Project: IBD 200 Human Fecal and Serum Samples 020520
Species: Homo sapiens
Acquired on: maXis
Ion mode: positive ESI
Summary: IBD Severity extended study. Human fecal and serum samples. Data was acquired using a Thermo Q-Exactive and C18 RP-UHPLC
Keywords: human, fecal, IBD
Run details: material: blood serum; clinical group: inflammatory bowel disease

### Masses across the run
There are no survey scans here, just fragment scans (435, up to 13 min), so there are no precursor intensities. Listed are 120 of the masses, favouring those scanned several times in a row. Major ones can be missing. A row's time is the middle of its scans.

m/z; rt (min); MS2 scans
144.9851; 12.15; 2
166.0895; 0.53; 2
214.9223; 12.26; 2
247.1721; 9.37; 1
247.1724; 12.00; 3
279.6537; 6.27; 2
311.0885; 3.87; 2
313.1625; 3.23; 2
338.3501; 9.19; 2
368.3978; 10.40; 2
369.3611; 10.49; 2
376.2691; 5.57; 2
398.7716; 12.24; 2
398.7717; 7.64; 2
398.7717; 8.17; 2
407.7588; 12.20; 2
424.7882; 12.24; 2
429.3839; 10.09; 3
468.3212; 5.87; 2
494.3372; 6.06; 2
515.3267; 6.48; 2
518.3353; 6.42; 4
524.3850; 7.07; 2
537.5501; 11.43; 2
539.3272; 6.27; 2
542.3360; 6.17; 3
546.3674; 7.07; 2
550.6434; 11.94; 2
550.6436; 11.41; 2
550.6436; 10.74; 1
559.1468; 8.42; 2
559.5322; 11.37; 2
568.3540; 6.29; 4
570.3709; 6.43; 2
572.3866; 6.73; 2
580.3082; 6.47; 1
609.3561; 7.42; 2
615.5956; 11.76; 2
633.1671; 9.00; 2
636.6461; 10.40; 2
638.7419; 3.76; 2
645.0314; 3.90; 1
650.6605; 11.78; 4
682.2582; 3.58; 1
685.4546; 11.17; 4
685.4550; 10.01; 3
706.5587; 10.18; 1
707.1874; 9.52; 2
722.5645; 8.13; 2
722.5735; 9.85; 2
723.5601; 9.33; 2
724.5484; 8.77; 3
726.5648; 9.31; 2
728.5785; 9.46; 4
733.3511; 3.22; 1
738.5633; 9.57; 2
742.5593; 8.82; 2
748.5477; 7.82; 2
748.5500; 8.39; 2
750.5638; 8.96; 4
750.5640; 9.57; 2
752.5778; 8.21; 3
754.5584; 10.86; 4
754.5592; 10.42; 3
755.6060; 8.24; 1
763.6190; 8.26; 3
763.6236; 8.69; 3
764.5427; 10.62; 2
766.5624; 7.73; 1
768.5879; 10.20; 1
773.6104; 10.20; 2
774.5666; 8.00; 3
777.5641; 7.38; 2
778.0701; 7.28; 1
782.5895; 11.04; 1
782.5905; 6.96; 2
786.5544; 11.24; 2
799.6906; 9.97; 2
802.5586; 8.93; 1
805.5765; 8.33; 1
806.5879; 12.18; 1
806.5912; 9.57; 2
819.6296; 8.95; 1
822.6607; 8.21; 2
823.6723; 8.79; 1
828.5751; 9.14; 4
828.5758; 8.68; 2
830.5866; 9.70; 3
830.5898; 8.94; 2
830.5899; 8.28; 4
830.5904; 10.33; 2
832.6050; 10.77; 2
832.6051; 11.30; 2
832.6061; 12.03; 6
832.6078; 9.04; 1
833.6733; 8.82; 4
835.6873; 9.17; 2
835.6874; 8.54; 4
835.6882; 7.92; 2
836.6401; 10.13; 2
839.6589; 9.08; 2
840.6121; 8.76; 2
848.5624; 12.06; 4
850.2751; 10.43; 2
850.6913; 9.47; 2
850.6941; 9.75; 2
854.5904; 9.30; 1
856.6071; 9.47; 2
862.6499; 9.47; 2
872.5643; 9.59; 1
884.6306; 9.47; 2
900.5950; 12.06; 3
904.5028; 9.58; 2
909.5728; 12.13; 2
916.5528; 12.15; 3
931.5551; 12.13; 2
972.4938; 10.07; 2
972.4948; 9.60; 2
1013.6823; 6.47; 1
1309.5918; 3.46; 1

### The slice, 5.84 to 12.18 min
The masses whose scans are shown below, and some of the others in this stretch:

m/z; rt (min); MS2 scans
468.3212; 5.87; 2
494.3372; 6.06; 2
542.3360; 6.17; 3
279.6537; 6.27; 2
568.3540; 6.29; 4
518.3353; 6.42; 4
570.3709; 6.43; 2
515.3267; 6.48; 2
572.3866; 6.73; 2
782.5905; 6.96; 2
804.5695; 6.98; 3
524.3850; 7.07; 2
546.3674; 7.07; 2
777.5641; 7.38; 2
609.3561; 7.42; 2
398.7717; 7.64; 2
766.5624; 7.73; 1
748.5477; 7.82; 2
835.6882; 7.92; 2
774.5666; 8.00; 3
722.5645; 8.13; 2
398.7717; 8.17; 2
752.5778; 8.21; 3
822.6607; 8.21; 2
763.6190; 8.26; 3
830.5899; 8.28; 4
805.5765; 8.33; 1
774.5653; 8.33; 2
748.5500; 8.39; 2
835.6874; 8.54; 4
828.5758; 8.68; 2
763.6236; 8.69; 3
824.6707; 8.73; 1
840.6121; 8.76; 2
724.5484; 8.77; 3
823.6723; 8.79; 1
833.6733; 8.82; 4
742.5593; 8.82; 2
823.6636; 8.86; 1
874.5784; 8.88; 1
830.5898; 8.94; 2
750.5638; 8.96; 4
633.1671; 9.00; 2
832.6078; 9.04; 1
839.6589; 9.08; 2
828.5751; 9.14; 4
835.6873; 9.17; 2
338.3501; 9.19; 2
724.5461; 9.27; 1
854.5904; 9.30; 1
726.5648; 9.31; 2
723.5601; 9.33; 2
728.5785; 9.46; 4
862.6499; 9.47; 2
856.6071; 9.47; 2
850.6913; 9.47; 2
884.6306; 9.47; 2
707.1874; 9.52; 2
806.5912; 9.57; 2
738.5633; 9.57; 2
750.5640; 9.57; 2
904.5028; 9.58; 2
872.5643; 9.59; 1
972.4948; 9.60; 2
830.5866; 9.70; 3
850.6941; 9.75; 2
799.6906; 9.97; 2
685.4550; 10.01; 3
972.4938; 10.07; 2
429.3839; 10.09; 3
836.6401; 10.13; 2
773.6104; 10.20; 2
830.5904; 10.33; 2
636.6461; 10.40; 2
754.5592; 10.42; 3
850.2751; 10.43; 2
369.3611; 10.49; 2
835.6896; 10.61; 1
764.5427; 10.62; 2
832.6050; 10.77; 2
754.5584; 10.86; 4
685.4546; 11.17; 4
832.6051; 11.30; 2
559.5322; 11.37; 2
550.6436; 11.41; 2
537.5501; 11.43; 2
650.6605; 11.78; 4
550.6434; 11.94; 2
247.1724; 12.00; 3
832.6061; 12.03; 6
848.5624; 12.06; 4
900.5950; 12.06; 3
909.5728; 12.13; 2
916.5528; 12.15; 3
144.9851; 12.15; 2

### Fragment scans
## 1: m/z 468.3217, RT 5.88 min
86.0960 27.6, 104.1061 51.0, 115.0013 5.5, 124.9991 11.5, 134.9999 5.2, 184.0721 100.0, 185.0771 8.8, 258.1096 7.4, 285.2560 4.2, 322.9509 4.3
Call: Peaks explained: 285.2560 C21H33+, 124.9991 C2H6O4P+, 104.1061 C5H14NO+, 86.0960 C5H12N+. Ion formula probably C23H51NO4PS+. Confidence 0.74. Class: Organonitrogen compounds.
Candidates, with the chance of each: CCCCCCCCCCCCCCCCSCCOP(=O)([O-])OCC[N+](C)(C)C as [M+H]+: 18%; CCCCCCCCCCCCCCCSCCCOP(=O)(O)OCC[N+](C)(C)C as [M+H]+: 6%; other: 76%

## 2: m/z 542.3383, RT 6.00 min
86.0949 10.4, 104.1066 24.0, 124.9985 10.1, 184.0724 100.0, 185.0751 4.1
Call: Fragment formulas: 104.1066 C5H14NO+, 86.0949 C5H12N+. Tentatively the lipid LPC 17:0;O2 (C25H52NO9P, [M+H]+). Confidence 0.69.

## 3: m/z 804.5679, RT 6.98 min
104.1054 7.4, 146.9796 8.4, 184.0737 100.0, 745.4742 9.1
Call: Tentatively the lipid PS 37:1 (C43H82NO10P, [M+H]+). Confidence 0.51.

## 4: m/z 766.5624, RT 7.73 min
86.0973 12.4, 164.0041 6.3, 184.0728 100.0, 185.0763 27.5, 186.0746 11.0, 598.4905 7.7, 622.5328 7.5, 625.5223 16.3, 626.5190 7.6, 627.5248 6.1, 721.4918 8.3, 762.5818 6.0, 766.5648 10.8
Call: Ion formula probably C40H81NO10P+. This scan alone may not settle the call. Confidence 0.53.

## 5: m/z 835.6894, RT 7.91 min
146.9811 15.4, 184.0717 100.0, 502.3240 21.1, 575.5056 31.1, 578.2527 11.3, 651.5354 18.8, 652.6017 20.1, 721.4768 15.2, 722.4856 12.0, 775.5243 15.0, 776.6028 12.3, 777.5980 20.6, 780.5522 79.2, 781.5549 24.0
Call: Ion formula probably C46H96N2O8P+.

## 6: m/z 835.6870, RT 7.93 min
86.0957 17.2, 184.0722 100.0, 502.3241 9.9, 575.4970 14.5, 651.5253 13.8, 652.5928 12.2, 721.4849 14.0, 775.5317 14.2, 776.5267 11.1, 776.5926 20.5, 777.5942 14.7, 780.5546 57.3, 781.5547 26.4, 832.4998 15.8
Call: Assigned ions: 651.5253 C36H76O7P+, 86.0957 C5H12N+. Likely formula C46H92NO8P ([M+NH4]+, ion C46H96N2O8P+).

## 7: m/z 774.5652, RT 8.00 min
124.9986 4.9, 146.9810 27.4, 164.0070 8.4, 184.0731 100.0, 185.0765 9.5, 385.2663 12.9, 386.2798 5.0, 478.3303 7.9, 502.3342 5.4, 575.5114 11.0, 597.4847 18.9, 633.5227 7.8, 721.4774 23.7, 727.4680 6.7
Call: Ion formula probably C42H81NO9P+. This scan alone may not settle the call. Confidence 0.74.

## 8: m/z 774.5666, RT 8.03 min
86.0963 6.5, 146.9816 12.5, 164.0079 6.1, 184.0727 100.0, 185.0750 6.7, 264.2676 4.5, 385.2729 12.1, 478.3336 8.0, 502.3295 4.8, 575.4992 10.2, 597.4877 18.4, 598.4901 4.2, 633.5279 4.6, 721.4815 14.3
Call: Ion formula probably C42H81NO9P+. This scan alone may not settle the call. Confidence 0.73.

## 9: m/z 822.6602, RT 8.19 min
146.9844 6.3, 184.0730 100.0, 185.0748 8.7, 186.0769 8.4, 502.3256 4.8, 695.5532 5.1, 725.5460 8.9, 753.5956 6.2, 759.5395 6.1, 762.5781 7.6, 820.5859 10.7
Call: Tentatively the lipid SM 43:5;O2 (C48H89N2O6P, [M+H]+). What was isolated is the M+1 isotope of that ion. Confidence 0.55.

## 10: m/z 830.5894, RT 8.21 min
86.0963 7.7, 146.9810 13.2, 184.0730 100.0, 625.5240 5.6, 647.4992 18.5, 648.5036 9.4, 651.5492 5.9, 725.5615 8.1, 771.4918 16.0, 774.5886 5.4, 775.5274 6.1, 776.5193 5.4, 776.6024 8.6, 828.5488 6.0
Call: Ion formula probably C45H85NO10P+.

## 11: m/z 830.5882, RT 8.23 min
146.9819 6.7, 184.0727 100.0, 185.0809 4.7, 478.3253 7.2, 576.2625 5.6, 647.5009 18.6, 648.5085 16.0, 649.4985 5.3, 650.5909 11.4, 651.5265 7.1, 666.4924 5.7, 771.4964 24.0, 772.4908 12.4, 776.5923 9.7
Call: Ion formula probably C45H85NO10P+.

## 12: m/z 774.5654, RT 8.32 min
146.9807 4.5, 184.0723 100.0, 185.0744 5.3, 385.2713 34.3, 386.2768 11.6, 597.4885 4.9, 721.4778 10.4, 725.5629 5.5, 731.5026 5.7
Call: Tentatively the lipid PC 34:2;O (C42H80NO9P, [M+H]+). This scan alone may not settle the call. Confidence 0.62.

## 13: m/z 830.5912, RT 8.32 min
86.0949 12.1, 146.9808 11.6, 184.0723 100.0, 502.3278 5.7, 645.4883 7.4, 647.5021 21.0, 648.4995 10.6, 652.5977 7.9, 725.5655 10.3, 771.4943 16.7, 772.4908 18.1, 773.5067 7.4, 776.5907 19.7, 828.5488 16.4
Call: Fragment formulas: 725.5655 C39H82O9P+, 502.3278 C26H49NO6P+, 86.0949 C5H12N+. Ion formula probably C45H85NO10P+.

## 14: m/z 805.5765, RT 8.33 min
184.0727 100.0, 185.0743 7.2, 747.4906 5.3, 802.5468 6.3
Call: Ion formula probably C42H82N2O10P+. This scan alone may not settle the call. Confidence 0.78.

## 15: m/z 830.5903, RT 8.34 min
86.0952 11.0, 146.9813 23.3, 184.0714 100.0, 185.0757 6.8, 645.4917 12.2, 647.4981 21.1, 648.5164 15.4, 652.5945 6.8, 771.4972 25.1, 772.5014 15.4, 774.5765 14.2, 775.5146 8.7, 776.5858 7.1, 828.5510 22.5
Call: Ion formula probably C45H85NO10P+.

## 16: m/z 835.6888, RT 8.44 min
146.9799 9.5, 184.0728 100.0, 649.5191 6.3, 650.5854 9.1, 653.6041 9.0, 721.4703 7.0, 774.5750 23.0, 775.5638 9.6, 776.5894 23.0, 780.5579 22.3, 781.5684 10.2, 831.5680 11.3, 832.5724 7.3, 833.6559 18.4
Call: Likely formula C46H92NO8P ([M+NH4]+, ion C46H96N2O8P+).

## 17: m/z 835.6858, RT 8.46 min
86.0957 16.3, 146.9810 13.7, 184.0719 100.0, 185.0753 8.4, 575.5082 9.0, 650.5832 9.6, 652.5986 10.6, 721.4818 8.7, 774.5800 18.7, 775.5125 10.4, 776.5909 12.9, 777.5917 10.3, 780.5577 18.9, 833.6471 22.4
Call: Ion formula probably C46H96N2O8P+. This scan alone may not settle the call. Confidence 0.80.

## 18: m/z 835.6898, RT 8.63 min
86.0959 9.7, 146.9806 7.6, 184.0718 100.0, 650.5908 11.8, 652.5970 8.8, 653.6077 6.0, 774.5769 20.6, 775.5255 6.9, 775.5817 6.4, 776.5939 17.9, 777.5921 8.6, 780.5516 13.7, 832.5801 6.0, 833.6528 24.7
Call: Ion formula probably C46H96N2O8P+. Confidence 0.80.

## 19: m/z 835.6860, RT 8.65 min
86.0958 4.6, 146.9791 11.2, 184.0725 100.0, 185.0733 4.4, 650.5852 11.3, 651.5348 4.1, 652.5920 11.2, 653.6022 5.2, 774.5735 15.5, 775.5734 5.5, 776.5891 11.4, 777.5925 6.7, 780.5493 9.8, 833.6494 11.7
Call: Ion formula probably C46H96N2O8P+. This scan alone may not settle the call. Confidence 0.78.

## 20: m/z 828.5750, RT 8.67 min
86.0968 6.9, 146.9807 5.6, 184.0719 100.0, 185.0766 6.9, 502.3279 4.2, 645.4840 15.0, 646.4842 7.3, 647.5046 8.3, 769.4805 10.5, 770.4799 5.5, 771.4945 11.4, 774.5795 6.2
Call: Peaks explained: 502.3279 C26H49NO6P+, 86.0968 C5H12N+. Ion formula probably C45H83NO10P+. Confidence 0.51.

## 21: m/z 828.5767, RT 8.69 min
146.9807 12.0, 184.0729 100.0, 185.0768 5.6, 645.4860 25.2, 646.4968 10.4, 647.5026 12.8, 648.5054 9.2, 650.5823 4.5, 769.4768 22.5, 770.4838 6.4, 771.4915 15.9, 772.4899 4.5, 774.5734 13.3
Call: Ion formula probably C45H83NO10P+. Confidence 0.51.

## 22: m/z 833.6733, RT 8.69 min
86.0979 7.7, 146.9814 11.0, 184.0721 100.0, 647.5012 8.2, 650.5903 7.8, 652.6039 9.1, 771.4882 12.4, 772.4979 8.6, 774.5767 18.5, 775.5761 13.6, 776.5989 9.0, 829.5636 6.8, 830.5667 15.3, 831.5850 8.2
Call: Assigned product ions: 652.6039 C44H78NO2+, 647.5012 C36H72O7P+, 86.0979 C5H12N+. Likely formula C46H90NO8P ([M+NH4]+, ion C46H94N2O8P+). Confidence 0.70.

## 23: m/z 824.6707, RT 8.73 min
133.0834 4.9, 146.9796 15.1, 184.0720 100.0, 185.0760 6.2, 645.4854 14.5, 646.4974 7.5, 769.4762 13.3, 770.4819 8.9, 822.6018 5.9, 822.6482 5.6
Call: Likely the lipid SM 43:4;O2 (C48H91N2O6P, [M+H]+). What was isolated is the M+1 isotope of that ion. Confidence 0.82.

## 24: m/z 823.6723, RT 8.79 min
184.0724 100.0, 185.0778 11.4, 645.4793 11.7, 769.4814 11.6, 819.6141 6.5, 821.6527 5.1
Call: Likely formula C48H91N2O6P ([M+H]+, ion C48H92N2O6P+). Confidence 0.85.

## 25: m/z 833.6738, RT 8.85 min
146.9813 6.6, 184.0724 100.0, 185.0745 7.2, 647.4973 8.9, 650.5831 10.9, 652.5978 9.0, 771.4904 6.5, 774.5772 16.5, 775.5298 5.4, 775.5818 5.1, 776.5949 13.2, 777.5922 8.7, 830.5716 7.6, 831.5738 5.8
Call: Likely formula C46H90NO8P ([M+NH4]+, ion C46H94N2O8P+). Confidence 0.71.

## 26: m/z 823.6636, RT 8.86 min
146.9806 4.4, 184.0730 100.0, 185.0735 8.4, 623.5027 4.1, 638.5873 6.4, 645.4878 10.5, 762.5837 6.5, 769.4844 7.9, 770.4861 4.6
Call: Likely formula C48H91N2O6P ([M+H]+, ion C48H92N2O6P+). This scan alone may not settle the call. Confidence 0.84.

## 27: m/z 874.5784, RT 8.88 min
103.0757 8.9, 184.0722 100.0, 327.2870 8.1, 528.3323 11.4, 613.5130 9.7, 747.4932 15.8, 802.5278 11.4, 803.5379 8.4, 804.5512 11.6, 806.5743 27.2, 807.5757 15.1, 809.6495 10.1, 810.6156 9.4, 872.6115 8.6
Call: Ion formula probably C46H85NO12P+. Confidence 0.56.

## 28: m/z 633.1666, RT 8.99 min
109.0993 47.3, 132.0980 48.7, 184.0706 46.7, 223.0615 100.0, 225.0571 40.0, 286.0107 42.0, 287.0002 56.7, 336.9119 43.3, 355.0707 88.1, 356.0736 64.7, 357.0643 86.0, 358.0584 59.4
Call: Likely siloxane background ion. This scan alone may not settle the call. Confidence 0.93.

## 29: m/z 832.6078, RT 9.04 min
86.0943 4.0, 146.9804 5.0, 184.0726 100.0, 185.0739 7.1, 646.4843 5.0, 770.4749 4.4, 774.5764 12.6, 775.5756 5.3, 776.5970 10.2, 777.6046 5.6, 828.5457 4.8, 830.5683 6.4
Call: Ion formula probably C45H87NO10P+. This scan alone may not settle the call. Confidence 0.73.

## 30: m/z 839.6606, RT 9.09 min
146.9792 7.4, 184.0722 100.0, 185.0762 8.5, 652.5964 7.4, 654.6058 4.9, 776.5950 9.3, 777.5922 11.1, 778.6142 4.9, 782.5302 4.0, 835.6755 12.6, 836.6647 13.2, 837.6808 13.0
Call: Ion formula probably C48H92N2O7P+. This ion alone may not settle the call. Confidence 0.75.

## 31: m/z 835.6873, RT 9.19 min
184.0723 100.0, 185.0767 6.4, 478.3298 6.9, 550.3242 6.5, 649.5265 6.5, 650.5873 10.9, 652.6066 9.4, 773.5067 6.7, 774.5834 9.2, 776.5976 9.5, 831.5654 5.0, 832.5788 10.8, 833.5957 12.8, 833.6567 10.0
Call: Ion formula probably C46H96N2O8P+. Confidence 0.56.

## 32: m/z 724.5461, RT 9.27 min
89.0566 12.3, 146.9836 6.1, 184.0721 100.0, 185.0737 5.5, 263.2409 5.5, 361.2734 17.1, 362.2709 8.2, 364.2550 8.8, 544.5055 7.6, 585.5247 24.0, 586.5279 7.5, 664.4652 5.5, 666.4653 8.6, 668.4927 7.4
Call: Ion formula probably C39H77N2NaO6P+. What was isolated is the M+1 isotope of that ion. Confidence 0.53.

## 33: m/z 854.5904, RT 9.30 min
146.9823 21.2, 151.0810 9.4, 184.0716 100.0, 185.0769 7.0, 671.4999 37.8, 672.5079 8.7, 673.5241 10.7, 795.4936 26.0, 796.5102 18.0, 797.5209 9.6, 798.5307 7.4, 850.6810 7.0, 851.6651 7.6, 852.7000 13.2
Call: Ion formula probably C45H86NNaO10P+. This ion alone may not settle the call. Confidence 0.52.

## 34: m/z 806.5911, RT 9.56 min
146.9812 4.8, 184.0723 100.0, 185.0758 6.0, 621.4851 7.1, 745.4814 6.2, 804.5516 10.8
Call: Tentatively the lipid PC 35:1;O2 (C43H84NO10P, [M+H]+). Confidence 0.63.

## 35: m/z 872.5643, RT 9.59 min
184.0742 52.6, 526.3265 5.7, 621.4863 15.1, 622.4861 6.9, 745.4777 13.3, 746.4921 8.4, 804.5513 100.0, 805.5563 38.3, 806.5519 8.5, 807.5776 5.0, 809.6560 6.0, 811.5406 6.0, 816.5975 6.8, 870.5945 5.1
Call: Tentatively the lipid PC 40:6 (C48H84NO8P, [M+K]+). Confidence 0.56.

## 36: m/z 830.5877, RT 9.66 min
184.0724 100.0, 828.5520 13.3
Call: Ion formula probably C45H85NO10P+.

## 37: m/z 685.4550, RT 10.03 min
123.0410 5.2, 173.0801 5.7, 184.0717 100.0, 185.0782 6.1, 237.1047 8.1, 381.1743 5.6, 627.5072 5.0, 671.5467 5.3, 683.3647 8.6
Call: Ion formula probably C36H66N2O8P+. This scan alone may not settle the call. Confidence 0.62.

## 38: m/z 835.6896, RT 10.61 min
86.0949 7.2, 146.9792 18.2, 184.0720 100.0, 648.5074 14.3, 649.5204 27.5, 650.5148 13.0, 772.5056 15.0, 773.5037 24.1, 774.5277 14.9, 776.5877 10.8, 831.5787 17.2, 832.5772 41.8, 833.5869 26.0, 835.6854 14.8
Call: Likely formula C46H92NO8P ([M+NH4]+, ion C46H96N2O8P+).

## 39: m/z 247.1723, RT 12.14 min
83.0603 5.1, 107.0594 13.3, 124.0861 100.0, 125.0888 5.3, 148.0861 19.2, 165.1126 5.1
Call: Ion formula probably C16H23O2+. Much of the strong signal is not assigned to this ion.

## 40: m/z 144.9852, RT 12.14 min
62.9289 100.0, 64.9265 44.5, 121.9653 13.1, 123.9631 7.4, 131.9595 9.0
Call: Likely inorganic or metal-containing ion. Confidence 0.80.

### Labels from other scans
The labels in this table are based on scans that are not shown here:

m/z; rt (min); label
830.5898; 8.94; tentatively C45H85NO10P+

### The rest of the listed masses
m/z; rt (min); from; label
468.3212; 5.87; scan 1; tentatively C23H51NO4PS+
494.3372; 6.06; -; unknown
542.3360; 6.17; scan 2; tentatively LPC 17:0;O2, C25H52NO9P [M+H]+
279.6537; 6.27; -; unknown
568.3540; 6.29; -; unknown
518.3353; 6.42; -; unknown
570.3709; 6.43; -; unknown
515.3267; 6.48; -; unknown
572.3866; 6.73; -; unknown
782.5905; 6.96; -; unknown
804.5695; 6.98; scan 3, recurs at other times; tentatively PS 37:1, C43H82NO10P [M+H]+ (perhaps background, or a peak's tail)
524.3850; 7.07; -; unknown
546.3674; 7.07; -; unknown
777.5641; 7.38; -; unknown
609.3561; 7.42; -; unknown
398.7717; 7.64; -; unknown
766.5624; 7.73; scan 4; tentatively C40H81NO10P+
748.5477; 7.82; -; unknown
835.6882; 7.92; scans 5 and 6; probably C46H92NO8P [M+NH4]+
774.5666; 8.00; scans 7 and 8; tentatively C42H81NO9P+
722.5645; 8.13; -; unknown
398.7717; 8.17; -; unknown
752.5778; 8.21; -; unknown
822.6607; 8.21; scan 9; perhaps an isotope peak of C48H90N2O6P+
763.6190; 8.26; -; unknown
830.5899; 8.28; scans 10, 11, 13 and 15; tentatively C45H85NO10P+
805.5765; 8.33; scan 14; tentatively C42H82N2O10P+
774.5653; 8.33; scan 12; tentatively PC 34:2;O, C42H80NO9P [M+H]+
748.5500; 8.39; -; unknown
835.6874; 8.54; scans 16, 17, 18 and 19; probably C46H92NO8P [M+NH4]+
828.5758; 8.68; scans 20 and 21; tentatively C45H83NO10P+
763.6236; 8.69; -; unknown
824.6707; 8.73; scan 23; perhaps an isotope peak of C48H92N2O6P+
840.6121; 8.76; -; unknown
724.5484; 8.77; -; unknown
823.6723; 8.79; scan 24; probably C48H91N2O6P [M+H]+
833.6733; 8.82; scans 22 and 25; probably C46H90NO8P [M+NH4]+
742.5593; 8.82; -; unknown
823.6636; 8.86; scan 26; probably C48H91N2O6P [M+H]+
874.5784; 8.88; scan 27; tentatively C46H85NO12P+
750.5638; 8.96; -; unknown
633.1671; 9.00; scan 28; probably a siloxane background ion
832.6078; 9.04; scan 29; tentatively C45H87NO10P+
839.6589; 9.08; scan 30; tentatively C48H92N2O7P+
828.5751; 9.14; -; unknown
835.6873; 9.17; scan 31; tentatively C46H96N2O8P+
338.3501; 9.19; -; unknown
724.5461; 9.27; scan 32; perhaps an isotope peak of C39H77N2NaO6P+
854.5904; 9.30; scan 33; tentatively C45H86NNaO10P+
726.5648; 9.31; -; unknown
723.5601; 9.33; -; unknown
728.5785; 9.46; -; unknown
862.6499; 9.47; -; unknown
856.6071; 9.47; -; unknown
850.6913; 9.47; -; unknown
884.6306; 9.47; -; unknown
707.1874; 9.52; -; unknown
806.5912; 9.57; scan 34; tentatively PC 35:1;O2, C43H84NO10P [M+H]+
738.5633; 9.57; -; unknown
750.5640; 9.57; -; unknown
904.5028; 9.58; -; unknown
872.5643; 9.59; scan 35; tentatively PC 40:6, C48H84NO8P [M+K]+
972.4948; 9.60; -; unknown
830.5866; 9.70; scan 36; tentatively C45H85NO10P+
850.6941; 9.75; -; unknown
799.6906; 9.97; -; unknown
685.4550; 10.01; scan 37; tentatively C36H66N2O8P+
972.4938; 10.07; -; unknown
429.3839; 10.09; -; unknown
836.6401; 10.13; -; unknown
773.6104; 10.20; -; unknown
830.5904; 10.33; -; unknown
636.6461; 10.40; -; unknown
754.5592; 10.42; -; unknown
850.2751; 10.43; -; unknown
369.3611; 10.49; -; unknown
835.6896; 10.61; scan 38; probably C46H92NO8P [M+NH4]+
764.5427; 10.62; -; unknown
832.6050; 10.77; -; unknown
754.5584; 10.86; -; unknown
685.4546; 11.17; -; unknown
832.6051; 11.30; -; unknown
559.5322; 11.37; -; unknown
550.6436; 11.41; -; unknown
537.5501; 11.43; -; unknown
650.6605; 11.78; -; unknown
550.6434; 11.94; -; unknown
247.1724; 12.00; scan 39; tentatively C16H23O2+ (the spectrum may be mixed)
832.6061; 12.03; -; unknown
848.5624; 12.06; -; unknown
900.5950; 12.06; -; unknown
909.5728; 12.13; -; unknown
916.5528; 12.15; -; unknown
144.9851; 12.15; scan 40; probably an inorganic or metal-containing ion